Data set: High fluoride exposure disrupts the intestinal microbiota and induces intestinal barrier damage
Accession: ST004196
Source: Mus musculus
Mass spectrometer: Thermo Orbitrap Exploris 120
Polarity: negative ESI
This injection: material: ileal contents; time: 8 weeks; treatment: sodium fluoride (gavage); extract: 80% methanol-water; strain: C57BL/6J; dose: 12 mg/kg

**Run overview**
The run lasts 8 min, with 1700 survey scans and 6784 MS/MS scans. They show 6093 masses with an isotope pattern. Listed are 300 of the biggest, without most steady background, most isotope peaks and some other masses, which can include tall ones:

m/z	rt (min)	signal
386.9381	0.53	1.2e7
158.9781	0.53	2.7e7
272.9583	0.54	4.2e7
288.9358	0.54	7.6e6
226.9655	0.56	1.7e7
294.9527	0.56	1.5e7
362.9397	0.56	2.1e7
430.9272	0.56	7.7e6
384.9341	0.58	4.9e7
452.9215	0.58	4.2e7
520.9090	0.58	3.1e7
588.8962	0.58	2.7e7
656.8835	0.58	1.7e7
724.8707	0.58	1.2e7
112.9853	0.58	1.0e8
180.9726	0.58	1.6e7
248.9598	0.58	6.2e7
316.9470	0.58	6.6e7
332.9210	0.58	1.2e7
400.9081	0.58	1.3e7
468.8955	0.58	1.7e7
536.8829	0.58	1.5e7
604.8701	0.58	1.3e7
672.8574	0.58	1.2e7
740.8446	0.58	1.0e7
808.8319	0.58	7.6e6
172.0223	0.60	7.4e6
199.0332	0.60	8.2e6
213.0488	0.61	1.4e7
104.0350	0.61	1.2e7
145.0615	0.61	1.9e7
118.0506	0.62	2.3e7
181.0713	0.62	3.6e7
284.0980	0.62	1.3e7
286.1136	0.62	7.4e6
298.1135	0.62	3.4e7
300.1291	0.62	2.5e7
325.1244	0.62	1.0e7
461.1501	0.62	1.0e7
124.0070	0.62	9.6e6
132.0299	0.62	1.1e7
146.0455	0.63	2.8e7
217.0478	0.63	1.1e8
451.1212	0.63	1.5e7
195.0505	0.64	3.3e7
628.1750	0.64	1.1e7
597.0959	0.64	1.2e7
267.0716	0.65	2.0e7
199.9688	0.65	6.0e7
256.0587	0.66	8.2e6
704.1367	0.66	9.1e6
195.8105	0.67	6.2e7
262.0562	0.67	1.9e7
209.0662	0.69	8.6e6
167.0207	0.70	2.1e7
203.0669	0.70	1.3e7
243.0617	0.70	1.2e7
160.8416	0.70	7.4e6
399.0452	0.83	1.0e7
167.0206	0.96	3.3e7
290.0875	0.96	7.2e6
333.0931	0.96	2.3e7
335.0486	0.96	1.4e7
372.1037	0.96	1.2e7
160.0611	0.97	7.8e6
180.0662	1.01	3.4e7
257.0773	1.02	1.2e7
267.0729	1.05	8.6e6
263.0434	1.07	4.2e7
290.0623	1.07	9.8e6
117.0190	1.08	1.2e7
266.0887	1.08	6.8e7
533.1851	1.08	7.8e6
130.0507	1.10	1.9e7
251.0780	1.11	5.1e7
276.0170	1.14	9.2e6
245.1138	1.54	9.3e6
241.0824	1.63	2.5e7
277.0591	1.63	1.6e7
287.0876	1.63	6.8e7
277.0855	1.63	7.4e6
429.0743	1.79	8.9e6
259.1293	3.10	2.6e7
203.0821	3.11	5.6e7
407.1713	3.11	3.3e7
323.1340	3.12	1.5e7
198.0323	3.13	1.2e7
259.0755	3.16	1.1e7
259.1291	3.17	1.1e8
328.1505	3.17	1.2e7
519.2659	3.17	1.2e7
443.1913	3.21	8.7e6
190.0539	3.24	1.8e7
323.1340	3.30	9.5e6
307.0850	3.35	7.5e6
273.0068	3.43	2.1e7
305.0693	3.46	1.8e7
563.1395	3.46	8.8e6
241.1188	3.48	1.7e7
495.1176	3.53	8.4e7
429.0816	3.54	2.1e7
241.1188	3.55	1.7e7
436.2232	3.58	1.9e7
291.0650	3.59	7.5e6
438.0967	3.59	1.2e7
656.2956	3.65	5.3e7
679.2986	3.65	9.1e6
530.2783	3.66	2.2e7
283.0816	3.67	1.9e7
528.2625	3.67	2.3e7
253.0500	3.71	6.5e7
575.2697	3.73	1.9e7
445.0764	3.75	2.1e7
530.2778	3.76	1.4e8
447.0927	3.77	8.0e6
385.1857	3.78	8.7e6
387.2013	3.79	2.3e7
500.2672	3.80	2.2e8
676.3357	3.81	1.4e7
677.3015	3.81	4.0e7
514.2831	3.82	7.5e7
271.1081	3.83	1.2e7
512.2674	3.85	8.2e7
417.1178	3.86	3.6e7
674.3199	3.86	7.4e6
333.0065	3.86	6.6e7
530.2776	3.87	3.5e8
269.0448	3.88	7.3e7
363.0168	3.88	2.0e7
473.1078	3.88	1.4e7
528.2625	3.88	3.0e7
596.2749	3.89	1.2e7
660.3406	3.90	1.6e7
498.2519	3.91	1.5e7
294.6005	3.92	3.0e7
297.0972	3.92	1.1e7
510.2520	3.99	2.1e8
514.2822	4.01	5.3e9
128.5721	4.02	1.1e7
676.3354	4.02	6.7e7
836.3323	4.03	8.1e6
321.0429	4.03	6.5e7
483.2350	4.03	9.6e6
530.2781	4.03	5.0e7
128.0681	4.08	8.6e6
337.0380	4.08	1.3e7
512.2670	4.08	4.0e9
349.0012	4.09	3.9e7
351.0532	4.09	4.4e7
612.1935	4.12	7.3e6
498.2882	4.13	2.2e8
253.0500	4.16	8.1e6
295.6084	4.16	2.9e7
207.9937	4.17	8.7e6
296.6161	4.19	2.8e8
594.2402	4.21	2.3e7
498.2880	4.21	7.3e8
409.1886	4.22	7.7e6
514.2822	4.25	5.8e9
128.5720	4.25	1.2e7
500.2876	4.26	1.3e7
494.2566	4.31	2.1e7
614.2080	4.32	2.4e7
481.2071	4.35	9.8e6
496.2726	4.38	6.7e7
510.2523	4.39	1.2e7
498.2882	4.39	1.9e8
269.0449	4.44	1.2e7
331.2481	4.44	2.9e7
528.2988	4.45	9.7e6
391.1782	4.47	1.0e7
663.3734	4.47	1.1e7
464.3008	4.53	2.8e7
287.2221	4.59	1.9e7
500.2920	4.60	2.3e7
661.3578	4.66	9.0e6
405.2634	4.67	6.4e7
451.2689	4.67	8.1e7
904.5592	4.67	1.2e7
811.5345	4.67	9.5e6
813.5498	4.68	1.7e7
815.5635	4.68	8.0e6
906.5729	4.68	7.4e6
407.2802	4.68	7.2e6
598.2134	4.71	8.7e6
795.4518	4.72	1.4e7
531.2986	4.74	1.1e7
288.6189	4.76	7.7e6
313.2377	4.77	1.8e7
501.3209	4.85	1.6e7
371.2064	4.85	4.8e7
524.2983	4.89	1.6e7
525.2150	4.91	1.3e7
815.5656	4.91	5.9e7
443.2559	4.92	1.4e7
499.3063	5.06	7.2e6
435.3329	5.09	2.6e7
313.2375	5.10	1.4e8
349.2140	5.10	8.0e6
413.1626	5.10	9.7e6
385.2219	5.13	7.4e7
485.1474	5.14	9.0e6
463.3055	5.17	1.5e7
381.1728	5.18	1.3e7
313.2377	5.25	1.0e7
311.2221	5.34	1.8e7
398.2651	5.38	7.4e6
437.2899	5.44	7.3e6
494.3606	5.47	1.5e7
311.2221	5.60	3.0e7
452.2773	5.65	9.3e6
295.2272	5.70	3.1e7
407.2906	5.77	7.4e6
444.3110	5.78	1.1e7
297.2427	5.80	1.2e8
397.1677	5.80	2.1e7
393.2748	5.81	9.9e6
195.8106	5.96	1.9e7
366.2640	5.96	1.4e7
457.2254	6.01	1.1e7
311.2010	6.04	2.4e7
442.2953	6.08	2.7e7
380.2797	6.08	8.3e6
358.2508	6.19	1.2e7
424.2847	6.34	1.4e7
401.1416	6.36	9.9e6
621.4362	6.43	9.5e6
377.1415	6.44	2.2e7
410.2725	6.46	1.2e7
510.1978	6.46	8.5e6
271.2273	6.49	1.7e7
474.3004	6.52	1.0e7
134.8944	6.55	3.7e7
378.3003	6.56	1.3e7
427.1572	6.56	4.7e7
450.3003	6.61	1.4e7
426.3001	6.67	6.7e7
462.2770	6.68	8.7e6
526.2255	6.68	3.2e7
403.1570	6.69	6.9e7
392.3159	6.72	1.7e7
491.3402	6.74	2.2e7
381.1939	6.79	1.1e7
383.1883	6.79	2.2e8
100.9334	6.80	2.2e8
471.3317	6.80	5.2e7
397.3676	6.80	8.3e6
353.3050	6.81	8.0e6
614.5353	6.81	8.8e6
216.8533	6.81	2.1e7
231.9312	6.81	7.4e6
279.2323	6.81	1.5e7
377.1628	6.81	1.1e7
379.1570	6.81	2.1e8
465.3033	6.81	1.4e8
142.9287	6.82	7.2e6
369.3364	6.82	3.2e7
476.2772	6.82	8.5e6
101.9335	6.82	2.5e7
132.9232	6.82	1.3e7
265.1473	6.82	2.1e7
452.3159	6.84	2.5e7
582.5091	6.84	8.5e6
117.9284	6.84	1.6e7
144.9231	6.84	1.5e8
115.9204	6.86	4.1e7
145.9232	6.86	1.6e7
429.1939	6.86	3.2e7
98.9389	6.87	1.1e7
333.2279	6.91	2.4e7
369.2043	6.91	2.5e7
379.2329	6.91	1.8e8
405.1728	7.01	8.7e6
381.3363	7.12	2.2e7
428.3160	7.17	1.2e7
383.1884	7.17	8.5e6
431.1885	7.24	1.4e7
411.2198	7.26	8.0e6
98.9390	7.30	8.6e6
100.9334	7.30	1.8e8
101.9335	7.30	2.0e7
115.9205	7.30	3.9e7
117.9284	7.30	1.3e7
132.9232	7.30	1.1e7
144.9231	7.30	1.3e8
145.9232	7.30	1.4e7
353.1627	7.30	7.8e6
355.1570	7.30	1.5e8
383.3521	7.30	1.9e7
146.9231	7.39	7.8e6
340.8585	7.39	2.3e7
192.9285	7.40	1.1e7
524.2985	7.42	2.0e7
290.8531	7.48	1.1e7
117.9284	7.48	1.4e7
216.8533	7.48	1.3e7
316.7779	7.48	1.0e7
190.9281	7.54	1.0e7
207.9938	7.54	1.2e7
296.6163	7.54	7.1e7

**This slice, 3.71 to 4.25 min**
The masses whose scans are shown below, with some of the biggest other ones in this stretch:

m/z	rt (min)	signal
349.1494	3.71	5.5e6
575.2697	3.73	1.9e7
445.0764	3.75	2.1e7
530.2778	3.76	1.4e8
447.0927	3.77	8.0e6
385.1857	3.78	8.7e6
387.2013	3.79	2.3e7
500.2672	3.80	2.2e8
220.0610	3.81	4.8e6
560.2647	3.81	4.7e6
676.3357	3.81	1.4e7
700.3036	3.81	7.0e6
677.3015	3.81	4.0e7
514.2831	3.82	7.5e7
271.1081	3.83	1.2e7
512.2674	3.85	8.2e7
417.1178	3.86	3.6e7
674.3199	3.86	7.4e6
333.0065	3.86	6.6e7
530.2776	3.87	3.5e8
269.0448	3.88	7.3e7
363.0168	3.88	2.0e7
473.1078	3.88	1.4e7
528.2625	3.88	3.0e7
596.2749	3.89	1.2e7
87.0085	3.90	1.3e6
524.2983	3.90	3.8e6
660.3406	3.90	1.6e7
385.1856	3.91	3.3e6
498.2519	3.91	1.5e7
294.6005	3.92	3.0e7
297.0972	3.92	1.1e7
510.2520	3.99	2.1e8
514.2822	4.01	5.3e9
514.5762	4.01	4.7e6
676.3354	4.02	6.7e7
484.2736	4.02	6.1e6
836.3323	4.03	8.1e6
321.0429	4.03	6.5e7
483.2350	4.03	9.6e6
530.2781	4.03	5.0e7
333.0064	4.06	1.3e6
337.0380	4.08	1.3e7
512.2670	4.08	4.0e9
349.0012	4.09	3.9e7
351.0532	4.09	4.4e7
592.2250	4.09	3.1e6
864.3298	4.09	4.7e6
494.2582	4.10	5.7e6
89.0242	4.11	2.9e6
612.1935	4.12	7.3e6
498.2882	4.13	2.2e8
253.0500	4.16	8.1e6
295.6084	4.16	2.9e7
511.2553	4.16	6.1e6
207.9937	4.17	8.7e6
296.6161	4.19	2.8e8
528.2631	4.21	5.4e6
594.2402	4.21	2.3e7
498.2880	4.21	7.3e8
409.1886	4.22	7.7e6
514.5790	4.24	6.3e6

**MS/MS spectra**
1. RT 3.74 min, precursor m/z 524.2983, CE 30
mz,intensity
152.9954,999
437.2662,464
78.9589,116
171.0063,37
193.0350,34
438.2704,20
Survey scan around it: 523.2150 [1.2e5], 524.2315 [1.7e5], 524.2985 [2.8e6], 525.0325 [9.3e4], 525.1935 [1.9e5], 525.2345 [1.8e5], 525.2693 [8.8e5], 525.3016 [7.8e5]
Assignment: C24H48NO9P, seen as [M-H]-: LPS 18:0.
Peak assignments: 78.9589 O3P- | 152.9954 C3H6O5P- | 171.0063 C3H8O6P- | 437.2662 C21H42O7P- (loss of C3H5NO2)

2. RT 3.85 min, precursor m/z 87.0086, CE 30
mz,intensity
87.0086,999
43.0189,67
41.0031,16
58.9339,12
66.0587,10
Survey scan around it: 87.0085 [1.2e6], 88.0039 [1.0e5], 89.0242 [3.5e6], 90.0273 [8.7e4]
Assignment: Composition C3H3O3-; not identified further. Confidence 1.00.
Peak assignments: 41.0031 C2HO- (loss of CH2O2) | 43.0189 C2H3O- (loss of CO2) | 87.0086 C3H3O3- (precursor)

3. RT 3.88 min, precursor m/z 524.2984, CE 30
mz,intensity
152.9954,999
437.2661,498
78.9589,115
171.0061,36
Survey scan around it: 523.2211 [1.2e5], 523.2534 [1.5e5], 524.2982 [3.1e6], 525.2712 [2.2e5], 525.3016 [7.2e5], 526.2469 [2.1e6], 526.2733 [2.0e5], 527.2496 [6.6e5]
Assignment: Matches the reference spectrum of LPS 18:0: C24H48NO9P, ion [M-H]-. Belongs to lysophosphatidylserine.
Peak assignments: 78.9589 O3P- | 152.9954 C3H6O5P- | 171.0061 C3H8O6P- | 437.2661 C21H42O7P- (loss of C3H5NO2)

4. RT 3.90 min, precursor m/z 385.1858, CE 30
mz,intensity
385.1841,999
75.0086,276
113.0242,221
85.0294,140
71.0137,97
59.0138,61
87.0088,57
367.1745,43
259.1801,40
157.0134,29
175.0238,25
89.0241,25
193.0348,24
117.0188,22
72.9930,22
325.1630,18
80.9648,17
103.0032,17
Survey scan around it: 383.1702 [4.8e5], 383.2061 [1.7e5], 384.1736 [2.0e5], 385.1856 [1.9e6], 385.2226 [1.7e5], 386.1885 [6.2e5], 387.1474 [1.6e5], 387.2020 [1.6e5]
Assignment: Level 3: related to the [M-H]- ion of boldenone glucuronide, CC12C=CC(=O)C=C1CCC1C2CCC2(C)C(OC3OC(C(=O)O)C(O)C(O)C3O)CCC12, with -C6H4 (-76.0313 Da). (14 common, 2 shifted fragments) Ion C19H29O8-, neutral C19H30O8. The formula is firmer than the structure.
Peak assignments: 59.0138 C2H3O2- | 71.0137 C3H3O2- | 72.9930 C2HO3- | 75.0086 C2H3O3- | 85.0294 C4H5O2- | 87.0088 C3H3O3- | 89.0241 C3H5O3- | 113.0242 C5H5O3- | 117.0188 C4H5O4- | 385.1841 C19H29O8- (precursor)

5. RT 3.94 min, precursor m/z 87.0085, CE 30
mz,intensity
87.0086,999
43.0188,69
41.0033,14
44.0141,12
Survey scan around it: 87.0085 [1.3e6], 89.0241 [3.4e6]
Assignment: Composition C3H3O3-; not identified further. Confidence 1.00.
Peak assignments: 41.0033 C2HO- (loss of CH2O2) | 43.0188 C2H3O- (loss of CO2) | 87.0086 C3H3O3- (precursor)

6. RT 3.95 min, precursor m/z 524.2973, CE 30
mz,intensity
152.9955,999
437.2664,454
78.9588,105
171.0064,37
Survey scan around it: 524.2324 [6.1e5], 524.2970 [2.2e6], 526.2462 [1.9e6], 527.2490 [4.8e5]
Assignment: C24H48NO9P, seen as [M-H]-: LPS 18:0. The spectrum gives chain length, not branching or attachment site.
Peak assignments: 78.9588 O3P- | 152.9955 C3H6O5P- | 171.0064 C3H8O6P- | 437.2664 C21H42O7P- (loss of C3H5NO2)

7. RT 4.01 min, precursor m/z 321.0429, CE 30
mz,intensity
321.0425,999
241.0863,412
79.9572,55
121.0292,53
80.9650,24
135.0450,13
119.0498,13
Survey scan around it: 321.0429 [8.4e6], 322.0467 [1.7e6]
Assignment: Composition C15H13O6S-; not identified further. Confidence 1.00.
Peak assignments: 80.9650 HO3S- | 121.0292 C7H5O2- | 241.0863 C15H13O3- (loss of SO3) | 321.0425 C15H13O6S- (precursor)

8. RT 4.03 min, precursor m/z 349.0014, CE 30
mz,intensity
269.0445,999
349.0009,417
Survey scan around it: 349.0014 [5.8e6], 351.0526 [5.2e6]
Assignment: C15H9O8S-; most likely C15H10O8S as [M-H]-. No structure assigned. Confidence 0.96.
Peak assignments: 269.0445 C15H9O5- (loss of SO3) | 349.0009 C15H9O8S- (precursor)

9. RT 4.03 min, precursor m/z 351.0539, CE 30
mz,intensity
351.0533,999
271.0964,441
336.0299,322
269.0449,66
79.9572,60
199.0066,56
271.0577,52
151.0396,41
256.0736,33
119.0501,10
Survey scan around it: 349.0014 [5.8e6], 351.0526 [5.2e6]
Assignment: C16H15O7S-; most likely C16H16O7S as [M-H]-. No structure assigned. Confidence 0.92.
Peak assignments: 151.0396 C8H7O3- | 199.0066 C8H7O4S- | 269.0449 C15H9O5- | 271.0964 C16H15O4- (loss of SO3) | 336.0299 C15H12O7S-• | 351.0533 C16H15O7S- (precursor)

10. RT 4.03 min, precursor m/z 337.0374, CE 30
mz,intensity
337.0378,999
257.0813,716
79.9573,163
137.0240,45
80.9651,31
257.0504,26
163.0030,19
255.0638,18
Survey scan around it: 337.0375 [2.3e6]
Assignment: C15H13O7S-; most likely C15H14O7S as [M-H]-. No structure assigned. Confidence 0.98.
Peak assignments: 80.9651 HO3S- | 137.0240 C7H5O3- | 257.0813 C15H13O4- (loss of SO3) | 337.0378 C15H13O7S- (precursor)

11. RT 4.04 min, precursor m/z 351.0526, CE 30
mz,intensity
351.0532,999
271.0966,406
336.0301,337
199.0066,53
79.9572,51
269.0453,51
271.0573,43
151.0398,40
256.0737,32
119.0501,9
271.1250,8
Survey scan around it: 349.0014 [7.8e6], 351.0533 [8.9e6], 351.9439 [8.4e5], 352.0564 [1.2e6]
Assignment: C16H15O7S-; most likely C16H16O7S as [M-H]-. No structure assigned. Confidence 0.91.
Peak assignments: 151.0398 C8H7O3- | 199.0066 C8H7O4S- | 269.0453 C15H9O5- | 271.0966 C16H15O4- (loss of SO3) | 336.0301 C15H12O7S-• | 351.0532 C16H15O7S- (precursor)

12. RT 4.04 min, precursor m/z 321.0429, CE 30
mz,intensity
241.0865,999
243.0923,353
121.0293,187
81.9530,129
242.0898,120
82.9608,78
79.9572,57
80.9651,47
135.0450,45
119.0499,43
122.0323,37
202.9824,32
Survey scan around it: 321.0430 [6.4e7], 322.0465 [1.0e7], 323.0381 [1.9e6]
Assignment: C15H13O6S-; most likely C15H14O6S as [M-H]-. No structure assigned. Confidence 0.99.
Ranked candidates for C15H14O6S [M-H]-: 0.42 O=S(=O)(O)Oc1ccc(C2COc3cc(O)ccc3C2)cc1 | 0.04 O=S(=O)(O)Oc1ccc2c(c1)OCC(c1ccc(O)cc1)C2 (in silico) | 0.54 not listed
Peak assignments: 80.9651 HO3S- | 119.0499 C8H7O- | 121.0293 C7H5O2- | 135.0450 C8H7O2- | 241.0865 C15H13O3- (loss of SO3)

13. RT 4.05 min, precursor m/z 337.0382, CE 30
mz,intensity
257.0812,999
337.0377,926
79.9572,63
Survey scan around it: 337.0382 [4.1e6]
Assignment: C15H13O7S-; most likely C15H14O7S as [M-H]-. No structure assigned. Confidence 0.98.
Peak assignments: 257.0812 C15H13O4- (loss of SO3) | 337.0377 C15H13O7S- (precursor)

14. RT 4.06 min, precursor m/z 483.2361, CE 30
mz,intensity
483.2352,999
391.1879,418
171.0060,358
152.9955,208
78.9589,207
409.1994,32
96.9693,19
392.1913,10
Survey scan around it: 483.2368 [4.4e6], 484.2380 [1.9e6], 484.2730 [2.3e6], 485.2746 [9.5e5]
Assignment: C21H40O10P-; most likely C21H41O10P as [M-H]-. No structure assigned. Confidence 0.80.
Peak assignments: 78.9589 O3P- | 96.9693 H2O4P- | 152.9955 C3H6O5P- | 171.0060 C3H8O6P- | 391.1879 C18H32O7P- (loss of C3H8O3) | 409.1994 C18H34O8P- (loss of C3H6O2) | 483.2352 C21H40O10P- (precursor)

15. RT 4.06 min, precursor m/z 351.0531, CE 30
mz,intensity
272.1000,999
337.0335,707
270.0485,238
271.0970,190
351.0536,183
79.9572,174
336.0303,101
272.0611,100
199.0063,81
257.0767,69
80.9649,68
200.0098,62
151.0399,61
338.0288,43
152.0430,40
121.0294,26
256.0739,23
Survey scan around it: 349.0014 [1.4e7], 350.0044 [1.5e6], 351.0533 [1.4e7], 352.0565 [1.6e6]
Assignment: Composition C16H15O7S-; not identified further. This scan alone may not settle the call. Much of the strong signal is not assigned to this ion.

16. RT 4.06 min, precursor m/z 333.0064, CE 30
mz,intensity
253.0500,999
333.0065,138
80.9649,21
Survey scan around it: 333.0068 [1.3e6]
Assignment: C15H9O7S-; most likely C15H10O7S as [M-H]-. No structure assigned. Confidence 0.99.
Ranked candidates for C15H10O7S [M-H]-: 0.10 Daidzein 4'-sulfate, O=c1c(-c2ccc(OS(=O)(=O)O)cc2)coc2cc(O)ccc12 | 0.03 [3-(4-hydroxyphenyl)-4-oxochromen-7-yl] hydrogen sulfate, O=c1c(-c2ccc(O)cc2)coc2cc(OS(=O)(=O)O)ccc12 | 0.87 not listed
Peak assignments: 253.0500 C15H9O4- (loss of SO3) | 333.0065 C15H9O7S- (precursor)

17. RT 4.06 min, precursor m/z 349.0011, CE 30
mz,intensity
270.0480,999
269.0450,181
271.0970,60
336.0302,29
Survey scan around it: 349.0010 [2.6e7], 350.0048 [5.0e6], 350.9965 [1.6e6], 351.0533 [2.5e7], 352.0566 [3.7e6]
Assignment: Best ion formula, uncertain: C15H9O8S-. Much of the strong signal is not assigned to this ion.

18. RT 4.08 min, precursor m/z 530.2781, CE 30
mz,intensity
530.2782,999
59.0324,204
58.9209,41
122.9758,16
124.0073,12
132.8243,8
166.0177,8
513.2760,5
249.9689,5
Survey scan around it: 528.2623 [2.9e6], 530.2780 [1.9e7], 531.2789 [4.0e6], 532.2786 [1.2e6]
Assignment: Best ion formula, uncertain: C26H44NO8S-. This scan alone may not settle the call.

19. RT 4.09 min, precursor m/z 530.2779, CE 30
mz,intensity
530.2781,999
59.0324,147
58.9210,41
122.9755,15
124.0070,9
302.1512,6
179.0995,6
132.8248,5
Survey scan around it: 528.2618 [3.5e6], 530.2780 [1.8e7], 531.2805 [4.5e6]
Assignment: Best ion formula, uncertain: C26H44NO8S-. This scan alone may not settle the call.

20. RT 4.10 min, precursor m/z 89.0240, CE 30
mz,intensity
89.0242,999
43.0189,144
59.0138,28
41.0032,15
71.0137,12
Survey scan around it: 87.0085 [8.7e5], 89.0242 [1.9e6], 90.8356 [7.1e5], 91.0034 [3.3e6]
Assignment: Composition C3H5O3-; not identified further. Confidence 1.00.
Peak assignments: 41.0032 C2HO- (loss of CH4O2) | 43.0189 C2H3O- (loss of CH2O2) | 59.0138 C2H3O2- (loss of CH2O) | 71.0137 C3H3O2- (loss of H2O) | 89.0242 C3H5O3- (precursor)

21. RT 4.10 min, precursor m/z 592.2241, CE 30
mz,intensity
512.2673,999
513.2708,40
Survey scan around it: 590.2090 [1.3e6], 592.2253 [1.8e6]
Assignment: C26H42NO10S2-; most likely C26H43NO10S2 as [M-H]-. No structure assigned. Confidence 0.71. Class: Steroids and steroid derivatives.
Ranked candidates for C26H43NO10S2 [M-H]-: 0.19 Taurocholenate sulfate, CC(C=CC(=O)NCCS(=O)(=O)O)C1CCC2C3C(O)CC4CC(OS(=O)(=O)O)CCC4(C)C3CC(O)C12C | 0.81 not listed
Peak assignments: 512.2673 C26H42NO7S- (loss of SO3)

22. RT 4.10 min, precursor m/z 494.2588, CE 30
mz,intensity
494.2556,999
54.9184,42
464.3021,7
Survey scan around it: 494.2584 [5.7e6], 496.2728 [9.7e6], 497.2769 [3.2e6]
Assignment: Best ion formula, uncertain: C26H40NO6S-. Possibly formed in the source.

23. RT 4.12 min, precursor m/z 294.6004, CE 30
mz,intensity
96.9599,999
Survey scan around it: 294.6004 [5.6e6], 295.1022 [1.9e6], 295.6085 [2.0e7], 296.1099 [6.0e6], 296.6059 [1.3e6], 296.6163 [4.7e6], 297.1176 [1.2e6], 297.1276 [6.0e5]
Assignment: Likely inorganic or metal-containing ion. This scan alone may not settle the call. Confidence 0.78.

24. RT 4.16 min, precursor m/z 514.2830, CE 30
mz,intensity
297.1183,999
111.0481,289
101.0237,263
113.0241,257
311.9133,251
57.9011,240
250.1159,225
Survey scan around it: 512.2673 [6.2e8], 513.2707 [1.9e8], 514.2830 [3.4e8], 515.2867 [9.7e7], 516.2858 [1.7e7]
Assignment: Best ion formula, uncertain: C26H44NO7S-. This scan alone may not settle the call.

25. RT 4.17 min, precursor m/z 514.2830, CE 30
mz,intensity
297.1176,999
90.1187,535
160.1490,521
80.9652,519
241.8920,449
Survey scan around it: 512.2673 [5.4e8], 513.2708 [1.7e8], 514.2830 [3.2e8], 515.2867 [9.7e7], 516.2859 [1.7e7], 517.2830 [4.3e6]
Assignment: Best ion formula, uncertain: C26H44NO7S-. Possibly formed in the source.

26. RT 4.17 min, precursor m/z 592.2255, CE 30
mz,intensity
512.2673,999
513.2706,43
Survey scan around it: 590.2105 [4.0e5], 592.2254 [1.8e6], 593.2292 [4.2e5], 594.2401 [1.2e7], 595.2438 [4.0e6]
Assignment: C26H42NO10S2-; most likely C26H43NO10S2 as [M-H]-. No structure assigned. Confidence 0.71. Class: Steroids and steroid derivatives.
Ranked candidates for C26H43NO10S2 [M-H]-: 0.19 Taurocholenate sulfate, CC(C=CC(=O)NCCS(=O)(=O)O)C1CCC2C3C(O)CC4CC(OS(=O)(=O)O)CCC4(C)C3CC(O)C12C | 0.81 not listed
Peak assignments: 512.2673 C26H42NO7S- (loss of SO3)

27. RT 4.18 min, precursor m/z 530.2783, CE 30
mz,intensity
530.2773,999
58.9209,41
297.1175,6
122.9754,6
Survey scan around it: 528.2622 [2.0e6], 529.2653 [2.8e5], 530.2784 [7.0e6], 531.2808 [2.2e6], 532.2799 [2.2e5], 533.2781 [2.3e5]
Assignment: Best ion formula, uncertain: C26H44NO8S-. This scan alone may not settle the call.

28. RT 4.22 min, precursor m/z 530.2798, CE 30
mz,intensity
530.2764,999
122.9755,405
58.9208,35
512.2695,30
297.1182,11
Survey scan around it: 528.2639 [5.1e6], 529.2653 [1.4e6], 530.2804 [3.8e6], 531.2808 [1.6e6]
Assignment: C26H44NO8S-; most likely C26H45NO8S as [M-H]-. No structure assigned. Confidence 0.71. Class: Steroids and steroid derivatives. This scan alone may not settle the call.
Peak assignments: 122.9755 C2H3O4S- | 530.2764 C26H44NO8S- (precursor)

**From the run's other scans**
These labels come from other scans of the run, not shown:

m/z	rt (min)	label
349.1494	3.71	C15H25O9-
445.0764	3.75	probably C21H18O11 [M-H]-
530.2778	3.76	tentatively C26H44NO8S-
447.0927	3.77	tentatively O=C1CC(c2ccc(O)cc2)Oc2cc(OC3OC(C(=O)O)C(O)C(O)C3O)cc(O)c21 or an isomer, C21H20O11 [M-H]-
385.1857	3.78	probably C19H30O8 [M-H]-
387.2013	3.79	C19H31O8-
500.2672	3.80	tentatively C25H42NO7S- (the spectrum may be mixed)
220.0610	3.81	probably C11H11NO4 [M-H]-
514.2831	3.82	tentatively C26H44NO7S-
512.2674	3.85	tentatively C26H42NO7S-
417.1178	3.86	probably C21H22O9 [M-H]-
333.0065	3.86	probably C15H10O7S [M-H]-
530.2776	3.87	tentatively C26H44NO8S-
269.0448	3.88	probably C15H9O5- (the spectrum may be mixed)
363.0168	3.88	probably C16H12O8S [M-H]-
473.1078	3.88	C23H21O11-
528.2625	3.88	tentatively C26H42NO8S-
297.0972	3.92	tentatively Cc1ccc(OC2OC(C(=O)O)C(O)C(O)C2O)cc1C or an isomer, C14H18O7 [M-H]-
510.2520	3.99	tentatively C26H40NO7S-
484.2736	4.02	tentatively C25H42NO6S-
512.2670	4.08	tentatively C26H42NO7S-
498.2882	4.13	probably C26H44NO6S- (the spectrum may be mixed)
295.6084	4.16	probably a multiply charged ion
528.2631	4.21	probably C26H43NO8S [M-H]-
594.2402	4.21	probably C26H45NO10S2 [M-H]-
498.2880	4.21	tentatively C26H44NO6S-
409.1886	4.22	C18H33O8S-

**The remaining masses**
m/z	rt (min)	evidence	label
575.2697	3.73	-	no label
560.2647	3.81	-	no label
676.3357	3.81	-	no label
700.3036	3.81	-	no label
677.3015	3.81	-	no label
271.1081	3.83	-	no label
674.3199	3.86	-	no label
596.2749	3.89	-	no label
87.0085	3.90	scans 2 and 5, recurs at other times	C3H3O3- (perhaps background, or a peak's tail)
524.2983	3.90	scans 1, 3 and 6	putatively LPS 18:0, C24H48NO9P [M-H]-
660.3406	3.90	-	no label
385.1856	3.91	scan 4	probably C19H30O8 [M-H]-
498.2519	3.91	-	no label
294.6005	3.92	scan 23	probably an inorganic or metal-containing ion
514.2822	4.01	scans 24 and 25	tentatively C26H44NO7S-
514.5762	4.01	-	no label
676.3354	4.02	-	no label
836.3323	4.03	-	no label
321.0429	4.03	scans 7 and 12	probably C15H14O6S [M-H]-
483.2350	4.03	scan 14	probably C21H41O10P [M-H]-
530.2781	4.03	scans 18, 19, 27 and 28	probably C26H45NO8S [M-H]-
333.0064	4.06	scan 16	probably C15H10O7S [M-H]-
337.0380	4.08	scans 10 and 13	probably C15H14O7S [M-H]-
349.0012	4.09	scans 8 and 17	probably C15H10O8S [M-H]-
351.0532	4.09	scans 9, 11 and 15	probably C16H16O7S [M-H]-
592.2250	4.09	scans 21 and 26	probably C26H43NO10S2 [M-H]-
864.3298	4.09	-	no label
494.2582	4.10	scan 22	tentatively C26H40NO6S-
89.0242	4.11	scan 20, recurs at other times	C3H5O3- (perhaps background, or a peak's tail)
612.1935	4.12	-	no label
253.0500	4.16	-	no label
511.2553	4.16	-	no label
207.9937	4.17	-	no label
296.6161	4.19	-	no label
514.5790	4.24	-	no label